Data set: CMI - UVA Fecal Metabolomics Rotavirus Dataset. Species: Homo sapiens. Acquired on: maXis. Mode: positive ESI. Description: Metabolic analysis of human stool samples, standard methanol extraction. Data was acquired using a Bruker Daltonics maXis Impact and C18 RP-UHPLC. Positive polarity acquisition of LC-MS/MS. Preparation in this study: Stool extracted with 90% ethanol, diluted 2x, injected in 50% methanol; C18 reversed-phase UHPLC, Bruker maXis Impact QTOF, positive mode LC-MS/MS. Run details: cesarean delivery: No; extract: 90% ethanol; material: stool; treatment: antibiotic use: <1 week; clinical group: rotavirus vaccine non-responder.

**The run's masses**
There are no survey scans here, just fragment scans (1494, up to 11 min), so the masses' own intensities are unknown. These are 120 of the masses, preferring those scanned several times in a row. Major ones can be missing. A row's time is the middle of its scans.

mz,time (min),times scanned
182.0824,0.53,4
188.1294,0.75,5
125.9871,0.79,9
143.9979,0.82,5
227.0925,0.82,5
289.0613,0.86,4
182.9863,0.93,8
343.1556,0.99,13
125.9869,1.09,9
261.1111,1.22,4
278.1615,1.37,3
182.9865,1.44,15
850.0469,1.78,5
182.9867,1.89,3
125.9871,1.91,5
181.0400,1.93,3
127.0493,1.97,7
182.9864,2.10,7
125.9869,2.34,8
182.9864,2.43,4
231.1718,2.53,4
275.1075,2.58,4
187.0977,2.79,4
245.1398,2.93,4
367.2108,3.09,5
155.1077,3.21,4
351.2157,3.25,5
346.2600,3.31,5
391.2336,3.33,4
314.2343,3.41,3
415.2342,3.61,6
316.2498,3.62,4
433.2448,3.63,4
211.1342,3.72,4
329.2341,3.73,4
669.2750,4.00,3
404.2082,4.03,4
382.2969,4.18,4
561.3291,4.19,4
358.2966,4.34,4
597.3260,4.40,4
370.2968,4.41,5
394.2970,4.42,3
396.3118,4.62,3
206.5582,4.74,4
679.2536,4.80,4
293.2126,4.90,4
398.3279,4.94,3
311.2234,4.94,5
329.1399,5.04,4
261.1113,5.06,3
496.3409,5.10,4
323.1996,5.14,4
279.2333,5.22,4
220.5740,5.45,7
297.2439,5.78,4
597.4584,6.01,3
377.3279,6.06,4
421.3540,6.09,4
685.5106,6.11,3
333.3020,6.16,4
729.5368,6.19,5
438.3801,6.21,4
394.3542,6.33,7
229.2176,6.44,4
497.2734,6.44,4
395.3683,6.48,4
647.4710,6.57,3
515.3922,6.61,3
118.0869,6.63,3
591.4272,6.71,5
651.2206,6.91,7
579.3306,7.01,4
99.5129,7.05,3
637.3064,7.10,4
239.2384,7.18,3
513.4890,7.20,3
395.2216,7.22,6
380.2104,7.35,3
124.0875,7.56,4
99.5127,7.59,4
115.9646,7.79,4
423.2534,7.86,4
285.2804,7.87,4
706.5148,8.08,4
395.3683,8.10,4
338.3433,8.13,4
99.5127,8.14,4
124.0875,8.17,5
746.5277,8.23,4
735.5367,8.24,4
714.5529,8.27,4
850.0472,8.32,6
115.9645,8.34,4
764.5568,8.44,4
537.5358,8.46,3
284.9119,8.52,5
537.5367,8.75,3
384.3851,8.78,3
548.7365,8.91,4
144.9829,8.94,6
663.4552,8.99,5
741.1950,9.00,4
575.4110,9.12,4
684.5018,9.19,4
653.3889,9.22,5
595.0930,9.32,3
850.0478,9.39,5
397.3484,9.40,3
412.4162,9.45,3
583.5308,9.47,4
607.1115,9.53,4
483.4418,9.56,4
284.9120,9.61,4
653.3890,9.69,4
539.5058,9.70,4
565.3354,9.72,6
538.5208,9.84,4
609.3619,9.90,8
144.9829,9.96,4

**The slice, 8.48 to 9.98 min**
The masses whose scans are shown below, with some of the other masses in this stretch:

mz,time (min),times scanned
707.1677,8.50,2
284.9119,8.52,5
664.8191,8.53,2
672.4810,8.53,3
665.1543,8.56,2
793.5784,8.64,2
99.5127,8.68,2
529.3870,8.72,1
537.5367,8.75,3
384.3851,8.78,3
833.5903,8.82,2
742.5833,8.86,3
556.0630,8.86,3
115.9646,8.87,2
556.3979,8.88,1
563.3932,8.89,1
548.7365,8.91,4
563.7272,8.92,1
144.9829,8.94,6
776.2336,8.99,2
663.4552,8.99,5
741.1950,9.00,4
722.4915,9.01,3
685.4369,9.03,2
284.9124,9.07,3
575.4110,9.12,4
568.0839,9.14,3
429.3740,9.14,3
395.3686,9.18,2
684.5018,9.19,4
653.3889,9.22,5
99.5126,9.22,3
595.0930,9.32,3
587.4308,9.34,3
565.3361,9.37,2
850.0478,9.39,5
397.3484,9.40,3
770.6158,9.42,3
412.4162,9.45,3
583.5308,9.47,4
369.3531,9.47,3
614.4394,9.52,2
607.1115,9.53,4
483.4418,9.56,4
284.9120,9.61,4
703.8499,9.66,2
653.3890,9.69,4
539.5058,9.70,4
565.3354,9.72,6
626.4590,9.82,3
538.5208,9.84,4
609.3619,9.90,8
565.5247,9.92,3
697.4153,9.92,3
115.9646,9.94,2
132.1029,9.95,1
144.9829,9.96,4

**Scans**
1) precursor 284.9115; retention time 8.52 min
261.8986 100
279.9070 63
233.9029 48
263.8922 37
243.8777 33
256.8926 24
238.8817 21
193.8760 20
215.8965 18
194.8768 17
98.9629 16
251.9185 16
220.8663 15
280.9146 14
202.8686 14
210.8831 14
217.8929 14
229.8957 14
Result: Likely inorganic or metal-containing ion. (p = 0.65)

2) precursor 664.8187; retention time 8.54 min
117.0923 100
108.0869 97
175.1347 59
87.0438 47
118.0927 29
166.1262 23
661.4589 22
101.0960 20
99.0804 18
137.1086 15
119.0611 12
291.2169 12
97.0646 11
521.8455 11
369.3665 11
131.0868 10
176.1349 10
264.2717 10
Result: Small ions: 137.1086 C8H13N2+, 131.0868 C10H11+, 119.0611 C7H7N2+, 117.0923 C6H13O2+, 87.0438 C4H7O2+.

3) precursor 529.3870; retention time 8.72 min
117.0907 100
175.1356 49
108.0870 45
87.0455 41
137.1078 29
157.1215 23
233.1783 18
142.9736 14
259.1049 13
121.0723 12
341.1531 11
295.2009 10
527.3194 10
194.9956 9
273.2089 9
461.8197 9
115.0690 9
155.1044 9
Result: Small ions: 137.1078 C8H13N2+, 87.0455 C4H7O2+.

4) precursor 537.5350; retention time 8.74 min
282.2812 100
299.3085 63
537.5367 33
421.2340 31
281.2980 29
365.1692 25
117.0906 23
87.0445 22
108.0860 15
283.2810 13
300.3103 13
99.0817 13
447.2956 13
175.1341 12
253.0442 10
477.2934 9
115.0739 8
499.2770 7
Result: Best ion formula, uncertain: C34H69N2O2+. (p = 0.58).
Fragment ions: 87.0445: C4H7O2+; 99.0817: C6H11O+; 117.0906: C6H13O2+; 281.2980: C18H37N2+; 282.2812: C18H36NO+; 299.3085: C18H39N2O+; 537.5367: C34H69N2O2+ (precursor)
Ranked candidates for C34H68N2O2 [M+H]+: N-[2-(hexadecanoylamino)ethyl]hexadecanamide, CCCCCCCCCCCCCCCC(=O)NCCNC(=O)CCCCCCCCCCCCCCC (38%); something else (62%)

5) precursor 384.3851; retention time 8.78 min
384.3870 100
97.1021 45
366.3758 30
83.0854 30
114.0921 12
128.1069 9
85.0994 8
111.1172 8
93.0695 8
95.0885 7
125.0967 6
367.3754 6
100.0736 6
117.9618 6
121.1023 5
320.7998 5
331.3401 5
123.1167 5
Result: Ion formula C24H50NO2+; adduct and structure open. (p = 0.98).
Fragment ions: 83.0854: C6H11+; 93.0695: C7H9+; 97.1021: C7H13+; 111.1172: C8H15+; 114.0921: C6H12NO+; 121.1023: C9H13+; 123.1167: C9H15+; 125.0967: C8H13O+; 128.1069: C7H14NO+; 366.3758: C24H48NO+; 384.3870: C24H50NO2+ (precursor)

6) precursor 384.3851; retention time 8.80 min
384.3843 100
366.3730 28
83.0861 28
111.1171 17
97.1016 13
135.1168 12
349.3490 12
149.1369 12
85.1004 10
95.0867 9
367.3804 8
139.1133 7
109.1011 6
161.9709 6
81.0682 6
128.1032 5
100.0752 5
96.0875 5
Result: Ion formula C24H50NO2+; adduct and structure open. (p = 0.95).
Fragment ions: 83.0861: C6H11+; 95.0867: C7H11+; 97.1016: C7H13+; 100.0752: C5H10NO+; 109.1011: C8H13+; 111.1171: C8H15+; 135.1168: C10H15+; 139.1133: C9H15O+; 349.3490: C24H45O+; 366.3730: C24H48NO+; 384.3843: C24H50NO2+ (precursor)

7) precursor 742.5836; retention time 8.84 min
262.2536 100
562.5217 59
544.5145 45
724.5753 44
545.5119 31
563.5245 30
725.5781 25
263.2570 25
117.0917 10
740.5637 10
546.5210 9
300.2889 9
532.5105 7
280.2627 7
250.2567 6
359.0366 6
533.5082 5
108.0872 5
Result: C42H80NO9+; most likely C42H79NO9 as [M+H]+. No structure assigned. (p = 0.96).
Fragment ions: 117.0917: C6H13O2+; 262.2536: C18H32N+; 532.5105: C35H66NO2+; 533.5082: C39H65+; 544.5145: C36H66NO2+; 545.5119: C40H65+; 562.5217: C36H68NO3+; 563.5245: C40H67O+; 724.5753: C42H78NO8+

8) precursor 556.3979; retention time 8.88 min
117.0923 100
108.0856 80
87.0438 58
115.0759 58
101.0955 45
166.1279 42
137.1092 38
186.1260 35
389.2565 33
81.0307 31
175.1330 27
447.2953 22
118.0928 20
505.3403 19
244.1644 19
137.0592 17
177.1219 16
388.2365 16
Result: Small ions: 117.0923 C6H13O2+, 87.0438 C4H7O2+.

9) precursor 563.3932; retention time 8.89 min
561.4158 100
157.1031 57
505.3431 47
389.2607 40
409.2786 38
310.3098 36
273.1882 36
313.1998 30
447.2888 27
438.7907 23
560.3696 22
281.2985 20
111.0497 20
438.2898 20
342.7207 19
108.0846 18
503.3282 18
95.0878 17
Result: Unassigned.

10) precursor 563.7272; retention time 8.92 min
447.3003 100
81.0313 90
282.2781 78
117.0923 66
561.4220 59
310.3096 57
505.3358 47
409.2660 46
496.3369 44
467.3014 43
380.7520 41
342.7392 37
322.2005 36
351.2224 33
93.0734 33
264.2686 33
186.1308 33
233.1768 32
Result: Small ions: 117.0923 C6H13O2+.

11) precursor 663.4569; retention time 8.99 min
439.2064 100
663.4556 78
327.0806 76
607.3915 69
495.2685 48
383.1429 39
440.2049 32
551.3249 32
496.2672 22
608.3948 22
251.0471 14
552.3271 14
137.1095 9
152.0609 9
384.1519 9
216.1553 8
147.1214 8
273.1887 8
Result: C42H63O4P, [M+H]+: Tris(2,4-di-tert-butylphenyl)phosphate or an isomer (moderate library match). CC(C)(C)c1ccc(OP(=O)(Oc2ccc(C(C)(C)C)cc2C(C)(C)C)Oc2ccc(C(C)(C)C)cc2C(C)(C)C)c(C(C)(C)C)c1.
Fragment ions: 383.1429: C22H24O4P+; 439.2064: C26H32O4P+; 495.2685: C30H40O4P+; 607.3915: C38H56O4P+; 663.4556: C42H64O4P+ (precursor)

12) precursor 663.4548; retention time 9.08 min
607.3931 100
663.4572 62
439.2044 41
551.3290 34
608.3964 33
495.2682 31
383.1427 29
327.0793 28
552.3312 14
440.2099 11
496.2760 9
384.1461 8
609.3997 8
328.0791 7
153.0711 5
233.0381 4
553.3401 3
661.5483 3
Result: Neutral formula C42H63O4P ([M+H]+); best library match Tris(2,4-di-tert-butylphenyl)phosphate, SMILES CC(C)(C)c1ccc(OP(=O)(Oc2ccc(C(C)(C)C)cc2C(C)(C)C)Oc2ccc(C(C)(C)C)cc2C(C)(C)C)c(C(C)(C)C)c1. Isomers are not excluded.
Fragment ions: 327.0793: C18H16O4P+; 383.1427: C22H24O4P+; 439.2044: C26H32O4P+; 495.2682: C30H40O4P+; 551.3290: C34H48O4P+; 607.3931: C38H56O4P+; 663.4572: C42H64O4P+ (precursor)

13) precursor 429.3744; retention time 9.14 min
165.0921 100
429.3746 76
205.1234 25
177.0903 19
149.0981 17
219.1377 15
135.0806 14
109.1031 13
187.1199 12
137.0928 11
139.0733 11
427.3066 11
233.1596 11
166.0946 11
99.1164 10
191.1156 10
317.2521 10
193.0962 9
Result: Ion formula C29H49O2+; adduct and structure open. (p = 0.99).
Fragment ions: 99.1164: C7H15+; 135.0806: C9H11O+; 165.0921: C10H13O2+; 205.1234: C13H17O2+; 219.1377: C14H19O2+; 429.3746: C29H49O2+ (precursor)

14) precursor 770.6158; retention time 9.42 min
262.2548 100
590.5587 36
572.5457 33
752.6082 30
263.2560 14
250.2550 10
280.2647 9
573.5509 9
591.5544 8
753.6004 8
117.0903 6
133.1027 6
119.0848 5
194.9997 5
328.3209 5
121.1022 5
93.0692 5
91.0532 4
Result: C44H84NO9+; most likely C44H83NO9 as [M+H]+. No structure assigned. (p = 0.96).
Fragment ions: 121.1022: C9H13+; 133.1027: C10H13+; 250.2550: C17H32N+; 262.2548: C18H32N+; 280.2647: C18H34NO+; 328.3209: C20H42NO2+; 572.5457: C38H70NO2+; 591.5544: C42H71O+; 752.6082: C44H82NO8+

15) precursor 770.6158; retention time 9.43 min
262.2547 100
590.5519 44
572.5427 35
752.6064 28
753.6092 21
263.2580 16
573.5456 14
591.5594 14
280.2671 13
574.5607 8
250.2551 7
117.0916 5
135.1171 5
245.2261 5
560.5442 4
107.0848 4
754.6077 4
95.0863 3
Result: Lipid HexCer 38:2;O3 (C44H83NO9, [M+H]+); chains and positions are not fixed. (p = 0.97).
Fragment ions: 117.0916: C6H13O2+; 135.1171: C10H15+; 245.2261: C18H29+; 250.2551: C17H32N+; 262.2547: C18H32N+; 560.5442: C37H70NO2+; 572.5427: C38H70NO2+; 574.5607: C38H72NO2+; 590.5519: C38H72NO3+; 752.6064: C44H82NO8+

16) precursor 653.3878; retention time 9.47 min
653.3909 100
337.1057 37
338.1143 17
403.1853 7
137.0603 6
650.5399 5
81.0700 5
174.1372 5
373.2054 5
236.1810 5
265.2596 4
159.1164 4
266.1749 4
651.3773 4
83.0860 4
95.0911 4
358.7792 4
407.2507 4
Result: Best ion formula, uncertain: C35H57O11+. This scan alone may not settle the call.

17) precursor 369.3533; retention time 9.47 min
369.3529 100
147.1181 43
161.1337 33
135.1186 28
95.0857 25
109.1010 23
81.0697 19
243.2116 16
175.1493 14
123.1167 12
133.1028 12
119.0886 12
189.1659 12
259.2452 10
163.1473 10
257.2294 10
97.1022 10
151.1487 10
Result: Ion formula C27H45+; adduct and structure open. (p = 1.00).
Fragment ions: 81.0697: C6H9+; 95.0857: C7H11+; 97.1022: C7H13+; 109.1010: C8H13+; 123.1167: C9H15+; 133.1028: C10H13+; 147.1181: C11H15+; 151.1487: C11H19+; 161.1337: C12H17+; 175.1493: C13H19+; 243.2116: C18H27+; 369.3529: C27H45+ (precursor)

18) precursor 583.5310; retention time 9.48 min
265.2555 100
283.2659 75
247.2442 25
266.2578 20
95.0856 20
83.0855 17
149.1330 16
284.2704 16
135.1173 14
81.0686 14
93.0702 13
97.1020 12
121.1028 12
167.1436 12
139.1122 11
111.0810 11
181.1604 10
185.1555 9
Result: C36H71O5+; most likely C36H70O5 as [M+H]+. No structure assigned. (p = 0.94).
Fragment ions: 83.0855: C6H11+; 93.0702: C7H9+; 95.0856: C7H11+; 97.1020: C7H13+; 111.0810: C7H11O+; 135.1173: C10H15+; 139.1122: C9H15O+; 149.1330: C11H17+; 167.1436: C11H19O+; 181.1604: C12H21O+; 185.1555: C11H21O2+; 247.2442: C18H31+; 283.2659: C18H35O2+
Ranked candidates for C36H70O5 [M+H]+: 12-(12-hydroxyoctadecanoyloxy)octadecanoic acid, CCCCCCC(O)CCCCCCCCCCC(=O)OC(CCCCCC)CCCCCCCCCCC(=O)O (13%); 12-(7-hydroxyoctadecanoyloxy)octadecanoic acid, CCCCCCCCCCCC(O)CCCCCC(=O)OC(CCCCCC)CCCCCCCCCCC(=O)O (6%); something else (81%)

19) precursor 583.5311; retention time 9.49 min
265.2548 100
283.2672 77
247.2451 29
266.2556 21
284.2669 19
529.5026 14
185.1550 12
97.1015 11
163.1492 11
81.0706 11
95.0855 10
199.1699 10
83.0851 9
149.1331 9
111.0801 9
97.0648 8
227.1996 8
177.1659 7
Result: C36H71O5+; most likely C36H70O5 as [M+H]+. No structure assigned. (p = 0.95). Likely class: Fatty Acyls.
Fragment ions: 81.0706: C6H9+; 83.0851: C6H11+; 95.0855: C7H11+; 97.0648: C6H9O+; 97.1015: C7H13+; 111.0801: C7H11O+; 149.1331: C11H17+; 163.1492: C12H19+; 185.1550: C11H21O2+; 199.1699: C12H23O2+; 265.2548: C18H33O+; 529.5026: C36H65O2+
Ranked candidates for C36H70O5 [M+H]+: 12-(12-hydroxyoctadecanoyloxy)octadecanoic acid, CCCCCCC(O)CCCCCCCCCCC(=O)OC(CCCCCC)CCCCCCCCCCC(=O)O (13%); 12-(7-hydroxyoctadecanoyloxy)octadecanoic acid, CCCCCCCCCCCC(O)CCCCCC(=O)OC(CCCCCC)CCCCCCCCCCC(=O)O (6%); something else (81%)

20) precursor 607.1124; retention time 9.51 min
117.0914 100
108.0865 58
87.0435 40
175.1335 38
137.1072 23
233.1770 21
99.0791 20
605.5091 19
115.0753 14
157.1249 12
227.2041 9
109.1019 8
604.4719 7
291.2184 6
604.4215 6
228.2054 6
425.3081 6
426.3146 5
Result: Small ions: 137.1072 C8H13N2+, 109.1019 C8H13+, 87.0435 C4H7O2+.

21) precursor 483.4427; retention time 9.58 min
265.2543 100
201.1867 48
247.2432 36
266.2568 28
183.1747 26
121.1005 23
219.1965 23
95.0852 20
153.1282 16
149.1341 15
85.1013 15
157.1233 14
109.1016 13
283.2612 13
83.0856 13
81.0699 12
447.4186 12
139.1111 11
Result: C30H59O4+; most likely C30H58O4 as [M+H]+. No structure assigned. (p = 0.97). Likely class: Fatty Acyls.
Fragment ions: 81.0699: C6H9+; 83.0856: C6H11+; 85.1013: C6H13+; 95.0852: C7H11+; 109.1016: C8H13+; 149.1341: C11H17+; 153.1282: C10H17O+; 157.1233: C9H17O2+; 183.1747: C12H23O+; 201.1867: C12H25O2+; 219.1965: C12H27O3+; 247.2432: C18H31+; 265.2543: C18H33O+
Ranked candidates for C30H58O4 [M+H]+: 10-dodecanoyloxyoctadecanoic acid, CCCCCCCCCCCC(=O)OC(CCCCCCCC)CCCCCCCCC(=O)O (16%); 12-dodecanoyloxyoctadecanoic acid, CCCCCCCCCCCC(=O)OC(CCCCCC)CCCCCCCCCCC(=O)O (8%); 11-dodecanoyloxyoctadecanoic acid, CCCCCCCCCCCC(=O)OC(CCCCCCC)CCCCCCCCCC(=O)O (4%); FAHFA 30:0, CCCCCCCCCCCC(=O)OC(CCCCCCCCC)CCCCCCCC(=O)O (4%); 13-dodecanoyloxyoctadecanoic acid, CCCCCCCCCCCC(=O)OC(CCCCC)CCCCCCCCCCCC(=O)O (3%); something else (65%)

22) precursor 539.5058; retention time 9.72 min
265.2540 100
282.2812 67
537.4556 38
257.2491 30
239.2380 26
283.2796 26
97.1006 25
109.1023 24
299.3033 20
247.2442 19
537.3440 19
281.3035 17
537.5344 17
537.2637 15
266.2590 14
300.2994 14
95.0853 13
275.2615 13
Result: Ion formula C34H67O4+; adduct and structure open. (p = 0.99).
Fragment ions: 95.0853: C7H11+; 97.1006: C7H13+; 109.1023: C8H13+; 239.2380: C16H31O+; 247.2442: C18H31+; 257.2491: C16H33O2+; 265.2540: C18H33O+

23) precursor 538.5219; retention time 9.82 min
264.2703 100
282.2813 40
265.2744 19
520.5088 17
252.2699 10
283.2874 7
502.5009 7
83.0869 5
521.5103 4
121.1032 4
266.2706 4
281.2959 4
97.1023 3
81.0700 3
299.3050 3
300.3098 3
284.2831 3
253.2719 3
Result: Fragments are those of a ceramide. Mass fits Cer 18:1;O2/16:0, C34H67NO3, as [M+H]+. Double-bond positions are not determined.
Fragment ions: 252.2699: C17H34N+; 264.2703: C18H34N+; 282.2813: C18H36NO+; 502.5009: C34H64NO+; 520.5088: C34H66NO2+

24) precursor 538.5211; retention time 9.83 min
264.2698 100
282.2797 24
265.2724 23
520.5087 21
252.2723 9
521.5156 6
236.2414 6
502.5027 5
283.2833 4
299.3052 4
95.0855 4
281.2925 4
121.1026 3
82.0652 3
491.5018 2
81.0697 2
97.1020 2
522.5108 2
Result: ceramide; Cer 18:1;O2/16:0; C34H67NO3; [M+H]+. Double-bond positions are not determined.
Fragment ions: 95.0855: C7H11+; 264.2698: C18H34N+; 282.2797: C18H36NO+; 502.5027: C34H64NO+; 520.5087: C34H66NO2+

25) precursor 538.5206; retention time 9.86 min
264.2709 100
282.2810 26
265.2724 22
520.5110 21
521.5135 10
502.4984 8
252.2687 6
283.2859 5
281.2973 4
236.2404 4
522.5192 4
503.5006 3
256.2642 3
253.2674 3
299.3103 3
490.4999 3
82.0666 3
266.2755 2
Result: The fragments point to ceramide: Cer 18:1;O2/16:0, C34H67NO3, [M+H]+.
Fragment ions: 252.2687: C17H34N+; 264.2709: C18H34N+; 282.2810: C18H36NO+; 502.4984: C34H64NO+; 520.5110: C34H66NO2+

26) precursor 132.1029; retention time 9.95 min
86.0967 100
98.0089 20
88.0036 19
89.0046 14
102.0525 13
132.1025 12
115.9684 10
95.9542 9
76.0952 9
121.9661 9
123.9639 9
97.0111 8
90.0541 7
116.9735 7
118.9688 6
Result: C6H14NO2+; most likely C6H13NO2 as [M+H]+. No structure assigned. (p = 0.96).
Fragment ions: 86.0967: C5H12N+; 132.1025: C6H14NO2+ (precursor)
Ranked candidates for C6H13NO2 [M+H]+: Leucine, CC(C)CC(N)C(=O)O (13%); Isoleucine, CCC(C)C(N)C(=O)O (6%); Norleucine, CCCCC(N)C(=O)O (4%); something else (77%)

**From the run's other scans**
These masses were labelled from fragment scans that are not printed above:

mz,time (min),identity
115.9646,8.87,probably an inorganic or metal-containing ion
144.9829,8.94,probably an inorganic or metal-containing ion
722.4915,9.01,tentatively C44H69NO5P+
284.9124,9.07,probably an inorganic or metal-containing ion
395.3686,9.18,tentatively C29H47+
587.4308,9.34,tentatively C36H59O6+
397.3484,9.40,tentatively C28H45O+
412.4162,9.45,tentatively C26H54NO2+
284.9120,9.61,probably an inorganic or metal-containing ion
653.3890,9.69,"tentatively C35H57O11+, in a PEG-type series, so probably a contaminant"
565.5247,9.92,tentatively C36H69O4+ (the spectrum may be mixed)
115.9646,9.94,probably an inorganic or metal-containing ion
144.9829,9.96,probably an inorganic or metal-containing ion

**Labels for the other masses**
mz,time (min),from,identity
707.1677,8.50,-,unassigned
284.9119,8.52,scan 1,probably an inorganic or metal-containing ion
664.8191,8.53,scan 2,unassigned
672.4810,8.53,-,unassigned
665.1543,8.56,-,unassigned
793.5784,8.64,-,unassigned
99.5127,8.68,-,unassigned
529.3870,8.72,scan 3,unassigned
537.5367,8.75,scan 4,tentatively C34H69N2O2+
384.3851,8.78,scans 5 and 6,C24H50NO2+
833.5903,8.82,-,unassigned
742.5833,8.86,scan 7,probably C42H79NO9 [M+H]+
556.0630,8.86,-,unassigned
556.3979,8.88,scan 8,unassigned
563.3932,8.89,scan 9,unassigned
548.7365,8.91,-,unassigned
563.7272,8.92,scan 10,unassigned
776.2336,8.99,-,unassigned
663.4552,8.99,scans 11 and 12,"putatively Tris(2,4-di-tert-butylphenyl)phosphate, C42H63O4P [M+H]+, usually a lab contaminant"
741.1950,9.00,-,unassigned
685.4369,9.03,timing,"probably [M+Na]+ of the molecule that gives 663.4552 (putatively Tris(2,4-di-tert-butylphenyl)phosphate), usually a lab contaminant"
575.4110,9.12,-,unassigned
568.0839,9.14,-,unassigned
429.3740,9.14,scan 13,C29H49O2+
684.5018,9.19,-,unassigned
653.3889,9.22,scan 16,tentatively C35H57O11+
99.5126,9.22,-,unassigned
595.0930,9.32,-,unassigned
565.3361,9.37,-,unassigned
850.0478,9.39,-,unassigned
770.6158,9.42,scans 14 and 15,"HexCer 38:2;O3, C44H83NO9 [M+H]+"
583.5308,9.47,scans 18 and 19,probably C36H70O5 [M+H]+
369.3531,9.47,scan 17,C27H45+
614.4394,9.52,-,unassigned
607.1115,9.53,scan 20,unassigned
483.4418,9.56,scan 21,probably C30H58O4 [M+H]+
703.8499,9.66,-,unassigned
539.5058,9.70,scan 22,C34H67O4+
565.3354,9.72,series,"likely a PEG-type polymer or detergent, in a series 44.026 Da apart in neutral mass"
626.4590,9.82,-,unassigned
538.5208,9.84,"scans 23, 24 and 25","Cer 18:1;O2/16:0, C34H67NO3 [M+H]+"
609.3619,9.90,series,"likely a PEG-type polymer or detergent, in a series 44.026 Da apart in neutral mass"
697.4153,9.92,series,"likely a PEG-type polymer or detergent, in a series 44.026 Da apart in neutral mass"
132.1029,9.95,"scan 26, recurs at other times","probably C6H13NO2 [M+H]+ (perhaps background, or a peak's tail)"

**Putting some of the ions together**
- At 8.99 min, 2 masses probably come from one molecule, putatively Tris(2,4-di-tert-butylphenyl)phosphate (C42H63O4P), usually a lab contaminant: 663.4552 [M+H]+ and 685.4369 [M+Na]+.